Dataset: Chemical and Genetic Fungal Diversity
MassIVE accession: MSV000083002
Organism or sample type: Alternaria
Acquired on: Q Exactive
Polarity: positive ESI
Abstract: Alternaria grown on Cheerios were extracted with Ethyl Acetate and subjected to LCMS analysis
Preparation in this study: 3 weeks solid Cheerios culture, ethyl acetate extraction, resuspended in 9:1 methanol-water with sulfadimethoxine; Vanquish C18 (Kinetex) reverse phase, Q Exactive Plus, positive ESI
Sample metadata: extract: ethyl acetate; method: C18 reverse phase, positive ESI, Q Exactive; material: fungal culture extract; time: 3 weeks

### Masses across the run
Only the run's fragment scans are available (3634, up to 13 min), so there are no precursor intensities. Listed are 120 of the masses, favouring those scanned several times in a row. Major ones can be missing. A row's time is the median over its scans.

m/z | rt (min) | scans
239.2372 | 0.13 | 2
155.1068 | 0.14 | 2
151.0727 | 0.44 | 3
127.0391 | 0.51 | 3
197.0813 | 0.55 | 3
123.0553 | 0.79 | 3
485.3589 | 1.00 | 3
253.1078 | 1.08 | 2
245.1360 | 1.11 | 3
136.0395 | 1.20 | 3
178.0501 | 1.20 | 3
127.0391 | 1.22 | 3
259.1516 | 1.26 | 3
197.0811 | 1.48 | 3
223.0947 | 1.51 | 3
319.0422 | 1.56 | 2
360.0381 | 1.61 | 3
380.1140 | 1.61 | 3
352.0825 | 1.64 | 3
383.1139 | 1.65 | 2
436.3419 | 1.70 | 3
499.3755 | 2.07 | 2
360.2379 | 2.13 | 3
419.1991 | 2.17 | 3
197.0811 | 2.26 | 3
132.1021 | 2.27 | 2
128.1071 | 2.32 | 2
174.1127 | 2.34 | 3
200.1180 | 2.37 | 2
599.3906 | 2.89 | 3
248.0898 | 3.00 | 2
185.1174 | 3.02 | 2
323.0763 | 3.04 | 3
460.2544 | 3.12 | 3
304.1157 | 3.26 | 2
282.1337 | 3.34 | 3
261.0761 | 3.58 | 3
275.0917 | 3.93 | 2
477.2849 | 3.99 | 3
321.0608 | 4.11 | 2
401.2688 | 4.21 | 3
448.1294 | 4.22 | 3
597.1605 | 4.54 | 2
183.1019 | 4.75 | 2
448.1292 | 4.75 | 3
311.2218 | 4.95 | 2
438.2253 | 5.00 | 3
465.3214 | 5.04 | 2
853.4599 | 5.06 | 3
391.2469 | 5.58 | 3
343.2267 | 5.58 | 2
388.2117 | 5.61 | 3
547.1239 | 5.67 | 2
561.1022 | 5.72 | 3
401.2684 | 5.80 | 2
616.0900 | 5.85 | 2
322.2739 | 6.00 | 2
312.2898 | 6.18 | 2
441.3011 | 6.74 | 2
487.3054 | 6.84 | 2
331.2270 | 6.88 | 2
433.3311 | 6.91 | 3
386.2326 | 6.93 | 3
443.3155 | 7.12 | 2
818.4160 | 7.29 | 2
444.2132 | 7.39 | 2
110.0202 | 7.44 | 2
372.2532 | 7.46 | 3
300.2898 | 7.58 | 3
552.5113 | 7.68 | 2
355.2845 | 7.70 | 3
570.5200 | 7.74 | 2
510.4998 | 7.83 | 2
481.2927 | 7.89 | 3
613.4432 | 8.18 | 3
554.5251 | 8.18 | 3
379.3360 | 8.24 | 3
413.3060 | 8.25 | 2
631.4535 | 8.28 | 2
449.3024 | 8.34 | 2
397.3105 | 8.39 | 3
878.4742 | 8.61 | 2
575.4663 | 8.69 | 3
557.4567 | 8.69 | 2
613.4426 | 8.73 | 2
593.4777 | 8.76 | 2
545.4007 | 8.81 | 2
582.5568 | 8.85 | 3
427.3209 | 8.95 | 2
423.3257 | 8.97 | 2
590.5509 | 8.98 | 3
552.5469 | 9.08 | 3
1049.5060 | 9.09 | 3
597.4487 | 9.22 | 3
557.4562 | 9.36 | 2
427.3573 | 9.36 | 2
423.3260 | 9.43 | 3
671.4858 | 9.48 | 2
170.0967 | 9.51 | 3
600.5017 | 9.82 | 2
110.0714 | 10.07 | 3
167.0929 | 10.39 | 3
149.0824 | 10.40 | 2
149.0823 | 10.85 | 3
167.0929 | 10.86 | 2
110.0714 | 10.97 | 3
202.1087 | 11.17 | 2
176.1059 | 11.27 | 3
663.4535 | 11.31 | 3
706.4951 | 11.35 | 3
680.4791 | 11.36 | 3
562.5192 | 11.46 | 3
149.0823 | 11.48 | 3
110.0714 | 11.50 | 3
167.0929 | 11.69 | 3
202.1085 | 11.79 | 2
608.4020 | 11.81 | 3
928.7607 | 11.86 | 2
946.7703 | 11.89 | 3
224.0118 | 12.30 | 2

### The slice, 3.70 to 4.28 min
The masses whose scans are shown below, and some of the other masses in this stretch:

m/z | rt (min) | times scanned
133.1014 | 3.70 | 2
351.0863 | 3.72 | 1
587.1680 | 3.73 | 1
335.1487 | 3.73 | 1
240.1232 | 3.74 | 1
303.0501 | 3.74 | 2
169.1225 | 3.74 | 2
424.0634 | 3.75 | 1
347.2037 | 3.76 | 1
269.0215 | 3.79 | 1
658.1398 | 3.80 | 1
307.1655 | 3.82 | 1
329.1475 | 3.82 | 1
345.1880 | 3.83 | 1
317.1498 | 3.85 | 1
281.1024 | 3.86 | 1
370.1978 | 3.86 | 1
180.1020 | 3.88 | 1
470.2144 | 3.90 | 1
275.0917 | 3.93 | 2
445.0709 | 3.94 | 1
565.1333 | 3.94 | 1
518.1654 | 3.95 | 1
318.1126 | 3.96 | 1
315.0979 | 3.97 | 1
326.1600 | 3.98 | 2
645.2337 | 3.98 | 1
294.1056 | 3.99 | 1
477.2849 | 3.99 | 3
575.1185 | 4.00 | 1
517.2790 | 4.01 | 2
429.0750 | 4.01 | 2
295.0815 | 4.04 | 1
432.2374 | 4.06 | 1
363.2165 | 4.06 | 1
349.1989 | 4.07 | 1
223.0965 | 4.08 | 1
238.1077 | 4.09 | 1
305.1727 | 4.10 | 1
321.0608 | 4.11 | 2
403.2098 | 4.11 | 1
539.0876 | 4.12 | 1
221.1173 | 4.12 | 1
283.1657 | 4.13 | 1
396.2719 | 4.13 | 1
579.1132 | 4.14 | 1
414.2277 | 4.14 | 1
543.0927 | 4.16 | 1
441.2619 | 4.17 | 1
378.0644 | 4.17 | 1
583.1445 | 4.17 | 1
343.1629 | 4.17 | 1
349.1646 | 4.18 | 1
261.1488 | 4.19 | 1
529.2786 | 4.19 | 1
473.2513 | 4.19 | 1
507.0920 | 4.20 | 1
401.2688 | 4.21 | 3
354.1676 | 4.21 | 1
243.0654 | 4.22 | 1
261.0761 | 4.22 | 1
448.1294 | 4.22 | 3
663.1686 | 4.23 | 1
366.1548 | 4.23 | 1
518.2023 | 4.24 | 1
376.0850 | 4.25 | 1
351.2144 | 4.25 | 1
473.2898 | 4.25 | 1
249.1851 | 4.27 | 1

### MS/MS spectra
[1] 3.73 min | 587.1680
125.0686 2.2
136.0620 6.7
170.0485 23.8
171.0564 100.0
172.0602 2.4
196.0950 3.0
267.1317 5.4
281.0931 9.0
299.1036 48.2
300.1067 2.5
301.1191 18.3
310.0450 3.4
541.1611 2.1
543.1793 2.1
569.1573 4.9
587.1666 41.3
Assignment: Low-mass fragments fit 136.0620 C5H6N5+.

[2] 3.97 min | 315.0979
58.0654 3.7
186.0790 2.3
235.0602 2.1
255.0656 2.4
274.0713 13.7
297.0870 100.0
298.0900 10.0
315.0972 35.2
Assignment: Ion formula probably C16H15N2O5+.
Peak formulas, by exact mass:
274.0713 C14H12NO5+ (loss of C2H3N)
297.0870 C16H13N2O4+ (loss of H2O)
315.0972 C16H15N2O5+ precursor

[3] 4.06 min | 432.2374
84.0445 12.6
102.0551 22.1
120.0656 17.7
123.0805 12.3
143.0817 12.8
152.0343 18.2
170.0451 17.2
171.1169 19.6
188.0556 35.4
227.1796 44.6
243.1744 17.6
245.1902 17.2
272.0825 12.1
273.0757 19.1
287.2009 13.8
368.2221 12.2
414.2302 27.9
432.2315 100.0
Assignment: Ion C24H34NO6+, likely [M+H]+ of C24H33NO6; structure open.
Peak formulas, by exact mass:
84.0445 C4H6NO+
102.0551 C4H8NO2+
120.0656 C4H10NO3+
123.0805 C8H11O+
152.0343 C7H6NO3+
170.0451 C7H8NO4+
171.1169 C13H15+
188.0556 C7H10NO5+
227.1796 C17H23+
243.1744 C17H23O+ (loss of C7H11NO5)
245.1902 C17H25O+ (loss of C7H9NO5)
273.0757 C15H13O5+ (loss of C9H21NO)
287.2009 C19H27O2+ (loss of C5H7NO4)
368.2221 C23H30NO3+ (loss of CH2O2 + H2O)

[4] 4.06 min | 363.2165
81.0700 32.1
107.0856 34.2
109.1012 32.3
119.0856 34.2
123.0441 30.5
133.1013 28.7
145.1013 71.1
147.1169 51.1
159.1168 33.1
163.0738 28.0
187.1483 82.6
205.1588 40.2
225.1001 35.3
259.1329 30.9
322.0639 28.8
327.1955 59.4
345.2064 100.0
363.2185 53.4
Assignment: The ion is C21H31O5+.
Peak formulas, by exact mass:
81.0700 C6H9+
107.0856 C8H11+
109.1012 C8H13+
119.0856 C9H11+
123.0441 C7H7O2+
133.1013 C10H13+
145.1013 C11H13+
147.1169 C11H15+
159.1168 C12H15+
187.1483 C14H19+ (loss of C7H12O5)
205.1588 C14H21O+ (loss of C7H10O4)
259.1329 C16H19O3+ (loss of C5H12O2)
327.1955 C21H27O3+ (loss of 2 H2O)
345.2064 C21H29O4+ (loss of H2O)
363.2185 C21H31O5+ precursor

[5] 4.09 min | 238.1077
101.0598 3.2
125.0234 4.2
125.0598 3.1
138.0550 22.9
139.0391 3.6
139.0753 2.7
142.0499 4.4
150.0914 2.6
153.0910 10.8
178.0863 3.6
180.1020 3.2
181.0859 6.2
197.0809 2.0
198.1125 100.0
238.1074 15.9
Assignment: The ion is C12H16NO4+.
Peak formulas, by exact mass:
125.0234 C6H5O3+ (loss of C6H11NO)
138.0550 C7H8NO2+ (loss of C5H8O2)
142.0499 C6H8NO3+ (loss of C6H8O)
153.0910 C9H13O2+ (loss of C3H3NO2)
181.0859 C10H13O3+ (loss of C2H3NO)
238.1074 C12H16NO4+ precursor

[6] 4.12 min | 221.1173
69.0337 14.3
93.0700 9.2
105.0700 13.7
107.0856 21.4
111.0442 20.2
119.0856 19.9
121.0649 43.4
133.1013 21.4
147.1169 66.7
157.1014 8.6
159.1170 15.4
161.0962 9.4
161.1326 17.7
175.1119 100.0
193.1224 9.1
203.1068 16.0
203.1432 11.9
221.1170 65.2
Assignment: The ion is C13H17O3+.
Peak formulas, by exact mass:
69.0337 C4H5O+ (loss of C9H12O2)
93.0700 C7H9+ (loss of C6H8O3)
105.0700 C8H9+ (loss of C5H8O3)
107.0856 C8H11+ (loss of C5H6O3)
111.0442 C6H7O2+ (loss of C7H10O)
119.0856 C9H11+ (loss of C4H6O3)
121.0649 C8H9O+ (loss of C5H8O2)
133.1013 C10H13+ (loss of C3H4O3)
147.1169 C11H15+ (loss of C2H2O3)
157.1014 C12H13+ (loss of CH2O2 + H2O)
159.1170 C12H15+ (loss of CH2O3)
161.0962 C11H13O+ (loss of C2H4O2)
175.1119 C12H15O+ (loss of CH2O2)
193.1224 C12H17O2+ (loss of CO)
203.1068 C13H15O2+ (loss of H2O)
221.1170 C13H17O3+ precursor

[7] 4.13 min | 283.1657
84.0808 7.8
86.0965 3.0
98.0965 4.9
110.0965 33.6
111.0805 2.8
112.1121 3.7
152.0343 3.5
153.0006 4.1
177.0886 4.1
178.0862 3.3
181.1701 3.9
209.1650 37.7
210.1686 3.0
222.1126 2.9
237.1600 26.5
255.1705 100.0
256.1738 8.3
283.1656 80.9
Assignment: Ion C14H23N2O4+, likely [M+H]+ of C14H22N2O4; structure open. Class: Carboxylic acids and derivatives.
Peak formulas, by exact mass:
84.0808 C5H10N+ (loss of C9H13NO4)
98.0965 C6H12N+ (loss of C8H11NO4)
110.0965 C7H12N+ (loss of C7H11NO4)
209.1650 C12H21N2O+ (loss of C2H2O3)
237.1600 C13H21N2O2+ (loss of CH2O2)
255.1705 C13H23N2O3+ (loss of CO)
283.1656 C14H23N2O4+ precursor

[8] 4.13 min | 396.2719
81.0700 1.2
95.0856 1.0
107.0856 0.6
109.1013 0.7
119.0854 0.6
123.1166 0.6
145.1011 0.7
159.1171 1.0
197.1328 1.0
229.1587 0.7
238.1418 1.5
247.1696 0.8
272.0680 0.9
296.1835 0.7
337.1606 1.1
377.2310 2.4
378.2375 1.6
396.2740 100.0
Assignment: Ion C20H39NNaO5+, likely [M+Na]+ of C20H39NO5; structure open. Another ion of the same compound would help confirm this.
Peak formulas, by exact mass:
81.0700 C6H9+
95.0856 C7H11+
107.0856 C8H11+
109.1013 C8H13+
119.0854 C9H11+
123.1166 C9H15+
145.1011 C11H13+
159.1171 C12H15+
197.1328 C15H17+
238.1418 C11H21NNaO3+ (loss of C9H18O2)
296.1835 C14H27NNaO4+ (loss of C6H12O)
396.2740 C20H39NNaO5+ precursor

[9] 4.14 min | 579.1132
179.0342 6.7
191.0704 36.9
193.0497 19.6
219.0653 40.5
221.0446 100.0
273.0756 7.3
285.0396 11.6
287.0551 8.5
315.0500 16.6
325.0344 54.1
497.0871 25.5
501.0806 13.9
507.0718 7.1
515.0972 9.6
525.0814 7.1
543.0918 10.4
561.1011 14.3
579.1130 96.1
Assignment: Ion C29H23O13+, likely [M+H]+ of C29H22O13; structure open.
Peak formulas, by exact mass:
179.0342 C9H7O4+
191.0704 C11H11O3+
193.0497 C10H9O4+
219.0653 C12H11O4+
221.0446 C11H9O5+
273.0756 C15H13O5+
285.0396 C15H9O6+
287.0551 C15H11O6+
315.0500 C16H11O7+
325.0344 C17H9O7+
497.0871 C28H17O9+
501.0806 C27H17O10+ (loss of C2H6O3)
507.0718 C29H15O9+
515.0972 C28H19O10+ (loss of CH2O2 + H2O)
525.0814 C29H17O10+ (loss of 3 H2O)
543.0918 C29H19O11+ (loss of 2 H2O)
579.1130 C29H23O13+ precursor

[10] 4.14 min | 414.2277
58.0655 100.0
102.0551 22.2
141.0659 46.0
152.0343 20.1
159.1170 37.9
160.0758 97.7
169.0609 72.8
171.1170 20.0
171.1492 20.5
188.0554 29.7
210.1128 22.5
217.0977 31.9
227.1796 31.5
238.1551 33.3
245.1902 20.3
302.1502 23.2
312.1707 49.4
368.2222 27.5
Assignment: Ion C24H32NO5+, likely [M+H]+ of C24H31NO5; structure open. This scan alone may not settle the call.
Peak formulas, by exact mass:
58.0655 C3H8N+
102.0551 C4H8NO2+
152.0343 C7H6NO3+
159.1170 C12H15+
160.0758 C10H10NO+
171.1170 C13H15+
188.0554 C7H10NO5+
210.1128 C11H16NO3+
227.1796 C17H23+ (loss of C7H9NO5)
245.1902 C17H25O+ (loss of C7H7NO4)
368.2222 C23H30NO3+ (loss of CH2O2)

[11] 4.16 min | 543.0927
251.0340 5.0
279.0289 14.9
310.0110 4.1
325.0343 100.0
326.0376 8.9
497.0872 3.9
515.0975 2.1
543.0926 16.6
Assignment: Appears at about the same time as scan 9, and the two masses fit one molecule, C29H22O13, as [M+H]+ there and [M+H-2H2O]+ here. From this scan alone: Tentative formulas, best first: C21H23N2O13S+, score 0.15; C23H25Cl2N2O9+, score 0.10.

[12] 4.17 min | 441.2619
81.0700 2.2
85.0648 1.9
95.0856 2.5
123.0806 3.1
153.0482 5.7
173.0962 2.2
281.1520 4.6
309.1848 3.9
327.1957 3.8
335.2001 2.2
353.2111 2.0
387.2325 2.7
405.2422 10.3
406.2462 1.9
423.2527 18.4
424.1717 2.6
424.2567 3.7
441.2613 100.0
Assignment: The ion is C27H37O5+.
Peak formulas, by exact mass:
81.0700 C6H9+
85.0648 C5H9O+
95.0856 C7H11+
123.0806 C8H11O+
173.0962 C12H13O+
309.1848 C21H25O2+ (loss of C6H12O3)
327.1957 C21H27O3+ (loss of C6H10O2)
335.2001 C23H27O2+ (loss of C4H10O3)
353.2111 C23H29O3+ (loss of C4H8O2)
387.2325 C27H31O2+ (loss of 3 H2O)
405.2422 C27H33O3+ (loss of 2 H2O)
423.2527 C27H35O4+ (loss of H2O)
441.2613 C27H37O5+ precursor

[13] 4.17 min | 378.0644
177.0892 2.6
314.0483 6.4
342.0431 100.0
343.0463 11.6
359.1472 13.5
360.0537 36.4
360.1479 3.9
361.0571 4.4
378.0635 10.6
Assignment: Ion formula probably C17H16NO7S+.
Peak formulas, by exact mass:
314.0483 C16H12NO4S+ (loss of CH2O2 + H2O)
342.0431 C17H12NO5S+ (loss of 2 H2O)
360.0537 C17H14NO6S+ (loss of H2O)
378.0635 C17H16NO7S+ precursor

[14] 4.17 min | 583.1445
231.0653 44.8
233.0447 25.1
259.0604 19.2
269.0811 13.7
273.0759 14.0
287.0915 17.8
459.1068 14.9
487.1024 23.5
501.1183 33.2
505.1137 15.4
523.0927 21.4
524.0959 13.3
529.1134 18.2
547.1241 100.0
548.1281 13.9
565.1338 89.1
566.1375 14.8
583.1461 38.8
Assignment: The ion is C29H27O13+.
Peak formulas, by exact mass:
231.0653 C13H11O4+
233.0447 C12H9O5+
259.0604 C14H11O5+
269.0811 C16H13O4+
273.0759 C15H13O5+
287.0915 C16H15O5+
459.1068 C26H19O8+ (loss of C3H8O5)
487.1024 C27H19O9+
501.1183 C28H21O9+
505.1137 C27H21O10+ (loss of C2H6O3)
524.0959 C26H20O12+•
529.1134 C29H21O10+ (loss of 3 H2O)
547.1241 C29H23O11+ (loss of 2 H2O)
565.1338 C29H25O12+ (loss of H2O)
583.1461 C29H27O13+ precursor

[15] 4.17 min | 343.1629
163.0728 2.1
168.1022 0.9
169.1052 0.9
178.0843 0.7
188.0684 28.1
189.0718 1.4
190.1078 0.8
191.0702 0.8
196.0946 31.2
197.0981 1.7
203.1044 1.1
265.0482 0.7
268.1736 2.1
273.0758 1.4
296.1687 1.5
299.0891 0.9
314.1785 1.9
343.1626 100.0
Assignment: Ion C17H24N2NaO4+, likely [M+Na]+ of C17H24N2O4; structure open. Class: Carboxylic acids and derivatives.
Peak formulas, by exact mass:
163.0728 C8H12NaO2+ (loss of C9H12N2O2)
188.0684 C9H11NNaO2+ (loss of C8H13NO2)
196.0946 C8H15NNaO3+ (loss of C9H9NO)
343.1626 C17H24N2NaO4+ precursor
Possible structures for C17H24N2O4 [M+Na]+ (probability):
CC(=O)NC(CC(C)C)C(=O)NC(Cc1ccccc1)C(=O)O 12%
CC(NC(=O)C(C)(C)C)C(=O)NC(Cc1ccccc1)C(=O)O 4%
none of these 84%

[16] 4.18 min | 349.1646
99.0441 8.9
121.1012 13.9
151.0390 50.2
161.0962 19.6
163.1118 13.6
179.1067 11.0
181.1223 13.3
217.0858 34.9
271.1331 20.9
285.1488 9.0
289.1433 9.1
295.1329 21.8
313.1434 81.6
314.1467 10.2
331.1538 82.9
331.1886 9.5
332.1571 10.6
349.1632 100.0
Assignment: Ion C19H25O6+, likely [M+H]+ of C19H24O6; structure open.
Peak formulas, by exact mass:
99.0441 C5H7O2+
151.0390 C8H7O3+ (loss of C11H18O3)
161.0962 C11H13O+ (loss of C8H12O5)
163.1118 C11H15O+ (loss of C8H10O5)
179.1067 C11H15O2+ (loss of C8H10O4)
181.1223 C11H17O2+ (loss of C8H8O4)
217.0858 C13H13O3+ (loss of C6H12O3)
271.1331 C17H19O3+ (loss of C2H6O3)
285.1488 C18H21O3+ (loss of CH2O2 + H2O)
289.1433 C17H21O4+ (loss of C2H4O2)
295.1329 C19H19O3+ (loss of 3 H2O)
313.1434 C19H21O4+ (loss of 2 H2O)
331.1538 C19H23O5+ (loss of H2O)
349.1632 C19H25O6+ precursor

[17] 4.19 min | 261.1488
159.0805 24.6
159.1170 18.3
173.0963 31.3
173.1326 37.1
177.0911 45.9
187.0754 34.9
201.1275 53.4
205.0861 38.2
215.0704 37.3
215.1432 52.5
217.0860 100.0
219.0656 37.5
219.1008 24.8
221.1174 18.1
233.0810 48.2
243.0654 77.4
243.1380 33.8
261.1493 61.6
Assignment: The ion is C16H21O3+.
Peak formulas, by exact mass:
159.0805 C11H11O+ (loss of C5H10O2)
159.1170 C12H15+ (loss of C4H6O3)
173.0963 C12H13O+ (loss of C4H8O2)
173.1326 C13H17+ (loss of C3H4O3)
177.0911 C11H13O2+ (loss of C5H8O)
187.0754 C12H11O2+ (loss of C4H10O)
201.1275 C14H17O+ (loss of C2H4O2)
205.0861 C12H13O3+ (loss of C4H8)
215.1432 C15H19O+ (loss of CH2O2)
217.0860 C13H13O3+ (loss of C3H8)
219.1008 C13H15O3+ (loss of C3H6)
221.1174 C13H17O3+ (loss of C3H4)
243.1380 C16H19O2+ (loss of H2O)
261.1493 C16H21O3+ precursor

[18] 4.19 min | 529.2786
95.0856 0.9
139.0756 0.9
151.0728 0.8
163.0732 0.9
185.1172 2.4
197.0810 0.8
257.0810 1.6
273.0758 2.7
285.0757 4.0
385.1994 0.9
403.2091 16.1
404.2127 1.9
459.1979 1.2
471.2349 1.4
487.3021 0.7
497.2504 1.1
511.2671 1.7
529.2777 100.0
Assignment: Ion formula probably C28H42NaO8+.
Peak formulas, by exact mass:
95.0856 C7H11+
139.0756 C8H11O2+
151.0728 C7H12NaO2+
163.0732 C8H12NaO2+
185.1172 C10H17O3+
197.0810 C10H13O4+
257.0810 C15H13O4+
273.0758 C15H13O5+
285.0757 C16H13O5+
385.1994 C21H30NaO5+ (loss of C7H12O3)
403.2091 C21H32NaO6+ (loss of C7H10O2)
459.1979 C23H32NaO8+ (loss of C5H10)
471.2349 C25H36NaO7+ (loss of C3H6O)
497.2504 C27H38NaO7+ (loss of CH4O)
511.2671 C28H40NaO7+ (loss of H2O)
529.2777 C28H42NaO8+ precursor

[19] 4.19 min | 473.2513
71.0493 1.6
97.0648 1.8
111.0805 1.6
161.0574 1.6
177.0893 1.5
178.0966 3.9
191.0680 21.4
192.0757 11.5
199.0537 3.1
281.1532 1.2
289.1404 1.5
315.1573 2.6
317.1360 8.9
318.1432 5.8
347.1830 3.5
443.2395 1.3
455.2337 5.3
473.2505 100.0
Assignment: Ion C25H38NaO7+, likely [M+Na]+ of C25H38O7; structure open.
Peak formulas, by exact mass:
71.0493 C4H7O+
97.0648 C6H9O+
111.0805 C7H11O+
161.0574 C8H10NaO2+
177.0893 C9H14NaO2+
191.0680 C9H12NaO3+
289.1404 C15H22NaO4+ (loss of C10H16O3)
315.1573 C17H24NaO4+ (loss of C8H14O3)
317.1360 C16H22NaO5+ (loss of C9H16O2)
318.1432 C16H23NaO5+•
347.1830 C18H28NaO5+ (loss of C7H10O2)
443.2395 C24H36NaO6+ (loss of CH2O)
473.2505 C25H38NaO7+ precursor

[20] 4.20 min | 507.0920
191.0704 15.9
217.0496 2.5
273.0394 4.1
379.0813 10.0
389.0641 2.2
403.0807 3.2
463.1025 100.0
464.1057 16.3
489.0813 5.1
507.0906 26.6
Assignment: Ion formula probably C26H19O11+.
Peak formulas, by exact mass:
191.0704 C11H11O3+
273.0394 C14H9O6+
379.0813 C21H15O7+ (loss of C5H4O4)
463.1025 C25H19O9+ (loss of CO2)
489.0813 C26H17O10+ (loss of H2O)
507.0906 C26H19O11+ precursor

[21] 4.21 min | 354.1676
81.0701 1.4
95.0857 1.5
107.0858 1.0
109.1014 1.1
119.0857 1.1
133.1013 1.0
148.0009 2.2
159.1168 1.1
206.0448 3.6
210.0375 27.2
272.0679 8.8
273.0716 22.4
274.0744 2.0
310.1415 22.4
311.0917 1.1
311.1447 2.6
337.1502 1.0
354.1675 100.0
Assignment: Ion C19H25NNaO4+, likely [M+Na]+ of C19H25NO4; structure open.

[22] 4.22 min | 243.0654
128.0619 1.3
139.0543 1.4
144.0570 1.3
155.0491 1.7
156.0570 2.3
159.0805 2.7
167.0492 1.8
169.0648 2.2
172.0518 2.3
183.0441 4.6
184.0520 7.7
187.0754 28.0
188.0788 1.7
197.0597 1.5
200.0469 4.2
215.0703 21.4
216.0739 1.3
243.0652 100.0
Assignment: The ion is C14H11O4+.
Peak formulas, by exact mass:
139.0543 C11H7+ (loss of C3H4O4)
155.0491 C11H7O+ (loss of C3H4O3)
159.0805 C11H11O+ (loss of C3O3)
167.0492 C12H7O+ (loss of C2H4O3)
169.0648 C12H9O+ (loss of C2H2O3)
183.0441 C12H7O2+ (loss of C2H4O2)
184.0520 C12H8O2+•
187.0754 C12H11O2+ (loss of C2O2)
197.0597 C13H9O2+ (loss of CH2O2)
200.0469 C12H8O3+•
215.0703 C13H11O3+ (loss of CO)
243.0652 C14H11O4+ precursor

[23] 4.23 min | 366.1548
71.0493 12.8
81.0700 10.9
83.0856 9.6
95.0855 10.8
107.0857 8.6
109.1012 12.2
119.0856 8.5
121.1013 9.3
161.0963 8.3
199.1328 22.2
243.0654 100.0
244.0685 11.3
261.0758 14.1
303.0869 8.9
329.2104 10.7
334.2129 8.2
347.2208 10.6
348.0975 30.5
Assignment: Ion formula probably C18H24NO7+.

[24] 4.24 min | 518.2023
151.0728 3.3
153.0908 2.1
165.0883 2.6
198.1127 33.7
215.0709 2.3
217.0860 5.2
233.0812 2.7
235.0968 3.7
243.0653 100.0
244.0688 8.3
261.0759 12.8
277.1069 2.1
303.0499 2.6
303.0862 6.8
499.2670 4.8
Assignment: Tentatively Citrinin, CC1=C2C(=COC(C)C2C)C(=O)C(C(=O)O)=C1O (C13H14O5, [2M+NH4]+). Another ion of the same compound would help confirm this.
Peak formulas, by exact mass:
198.1127 C10H16NO3+
217.0860 C13H13O3+
243.0653 C14H11O4+
261.0759 C14H13O5+
303.0862 C16H15O6+

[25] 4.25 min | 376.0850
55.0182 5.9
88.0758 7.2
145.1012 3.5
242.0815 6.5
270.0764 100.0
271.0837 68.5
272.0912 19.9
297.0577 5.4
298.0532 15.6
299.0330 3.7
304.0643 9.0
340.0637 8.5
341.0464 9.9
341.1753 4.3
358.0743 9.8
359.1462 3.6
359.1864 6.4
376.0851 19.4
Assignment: Ion formula probably C18H18NO6S+.
Peak formulas, by exact mass:
55.0182 C3H3O+
88.0758 C4H10NO+
242.0815 C14H12NO3+ (loss of C4H6O3S)
270.0764 C15H12NO4+ (loss of C3H6O2S)
271.0837 C15H13NO4+•
272.0912 C15H14NO4+ (loss of C3H4O2S)
297.0577 C17H13O3S+ (loss of CH5NO3)
298.0532 C16H12NO3S+ (loss of C2H6O3)
304.0643 C15H14NO4S+ (loss of C3H4O2)
340.0637 C18H14NO4S+ (loss of 2 H2O)
358.0743 C18H16NO5S+ (loss of H2O)
376.0851 C18H18NO6S+ precursor

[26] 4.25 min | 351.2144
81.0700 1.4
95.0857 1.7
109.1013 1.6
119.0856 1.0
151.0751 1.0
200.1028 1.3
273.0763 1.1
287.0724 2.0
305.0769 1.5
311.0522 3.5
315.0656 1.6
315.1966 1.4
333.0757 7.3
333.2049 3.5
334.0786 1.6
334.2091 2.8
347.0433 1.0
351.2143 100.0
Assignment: The ion is C18H32NaO5+. This scan alone may not settle the call.

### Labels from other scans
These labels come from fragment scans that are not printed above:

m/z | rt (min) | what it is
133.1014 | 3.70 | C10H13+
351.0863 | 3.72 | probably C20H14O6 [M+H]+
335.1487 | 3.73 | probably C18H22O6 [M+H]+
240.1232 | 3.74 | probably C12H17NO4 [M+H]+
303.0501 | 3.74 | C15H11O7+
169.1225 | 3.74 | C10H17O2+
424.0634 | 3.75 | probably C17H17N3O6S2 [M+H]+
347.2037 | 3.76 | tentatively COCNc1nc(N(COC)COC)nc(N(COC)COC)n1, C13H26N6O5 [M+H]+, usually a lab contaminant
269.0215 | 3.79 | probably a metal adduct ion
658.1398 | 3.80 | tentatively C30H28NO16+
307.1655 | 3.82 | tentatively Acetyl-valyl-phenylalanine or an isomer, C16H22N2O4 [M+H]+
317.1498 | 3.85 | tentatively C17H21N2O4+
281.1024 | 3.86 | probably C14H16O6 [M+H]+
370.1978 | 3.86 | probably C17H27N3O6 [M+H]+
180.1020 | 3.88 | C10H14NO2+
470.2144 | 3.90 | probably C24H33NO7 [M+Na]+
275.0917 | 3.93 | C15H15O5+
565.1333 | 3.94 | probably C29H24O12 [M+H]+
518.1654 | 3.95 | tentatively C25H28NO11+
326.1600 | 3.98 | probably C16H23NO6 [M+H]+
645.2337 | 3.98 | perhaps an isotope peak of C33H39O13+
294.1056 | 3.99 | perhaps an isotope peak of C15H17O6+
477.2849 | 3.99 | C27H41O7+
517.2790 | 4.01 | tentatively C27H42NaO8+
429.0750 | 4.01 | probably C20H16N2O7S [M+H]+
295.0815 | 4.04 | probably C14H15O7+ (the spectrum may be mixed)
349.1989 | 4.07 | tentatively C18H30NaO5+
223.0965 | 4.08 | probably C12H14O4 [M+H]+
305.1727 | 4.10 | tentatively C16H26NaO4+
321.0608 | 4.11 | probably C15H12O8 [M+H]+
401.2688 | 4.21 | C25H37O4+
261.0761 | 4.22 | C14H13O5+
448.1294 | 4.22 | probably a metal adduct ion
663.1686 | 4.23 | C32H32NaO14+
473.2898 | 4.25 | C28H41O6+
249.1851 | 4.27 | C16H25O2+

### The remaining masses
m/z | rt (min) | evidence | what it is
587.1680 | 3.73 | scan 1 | unlabelled
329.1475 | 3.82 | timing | probably [M+Na]+ of the molecule that gives 307.1655 (tentatively Acetyl-valyl-phenylalanine or an isomer)
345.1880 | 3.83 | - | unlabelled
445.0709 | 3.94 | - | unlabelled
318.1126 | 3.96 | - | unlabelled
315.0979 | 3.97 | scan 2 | tentatively C16H15N2O5+
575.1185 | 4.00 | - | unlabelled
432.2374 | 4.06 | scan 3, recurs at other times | probably C24H33NO6 [M+H]+ (perhaps background, or a peak's tail)
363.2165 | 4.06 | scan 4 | C21H31O5+
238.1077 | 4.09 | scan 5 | C12H16NO4+
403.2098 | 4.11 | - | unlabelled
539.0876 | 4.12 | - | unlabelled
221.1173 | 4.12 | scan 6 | C13H17O3+
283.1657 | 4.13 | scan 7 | probably C14H22N2O4 [M+H]+
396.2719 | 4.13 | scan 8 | probably C20H39NO5 [M+Na]+
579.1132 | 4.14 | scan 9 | probably C29H22O13 [M+H]+
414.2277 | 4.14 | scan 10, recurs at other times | probably C24H31NO5 [M+H]+ (perhaps background, or a peak's tail)
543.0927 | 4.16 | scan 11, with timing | probably [M+H-2H2O]+ of the molecule that gives 579.1132 (C29H22O13)
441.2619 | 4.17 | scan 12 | C27H37O5+
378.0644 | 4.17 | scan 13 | tentatively C17H16NO7S+
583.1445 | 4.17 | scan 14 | C29H27O13+
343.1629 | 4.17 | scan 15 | probably C17H24N2O4 [M+Na]+
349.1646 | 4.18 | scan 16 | probably C19H24O6 [M+H]+
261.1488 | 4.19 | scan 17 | C16H21O3+
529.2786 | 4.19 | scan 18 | tentatively C28H42NaO8+
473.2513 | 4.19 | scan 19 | probably C25H38O7 [M+Na]+
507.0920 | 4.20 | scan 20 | tentatively C26H19O11+
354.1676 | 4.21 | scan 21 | probably C19H25NO4 [M+Na]+
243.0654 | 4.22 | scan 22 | C14H11O4+
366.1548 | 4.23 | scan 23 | tentatively C18H24NO7+
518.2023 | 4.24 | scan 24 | tentatively Citrinin, C13H14O5 [2M+NH4]+
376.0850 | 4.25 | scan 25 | tentatively C18H18NO6S+
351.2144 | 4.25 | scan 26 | probably C18H32NaO5+

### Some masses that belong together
- At 3.82 min, 2 masses probably come from one molecule, tentatively Acetyl-valyl-phenylalanine or an isomer (C16H22N2O4): 307.1655 [M+H]+ and 329.1475 [M+Na]+.
- At 4.14 min, 2 masses probably come from one molecule, C29H22O13: 579.1132 [M+H]+ and 543.0927 [M+H-2H2O]+.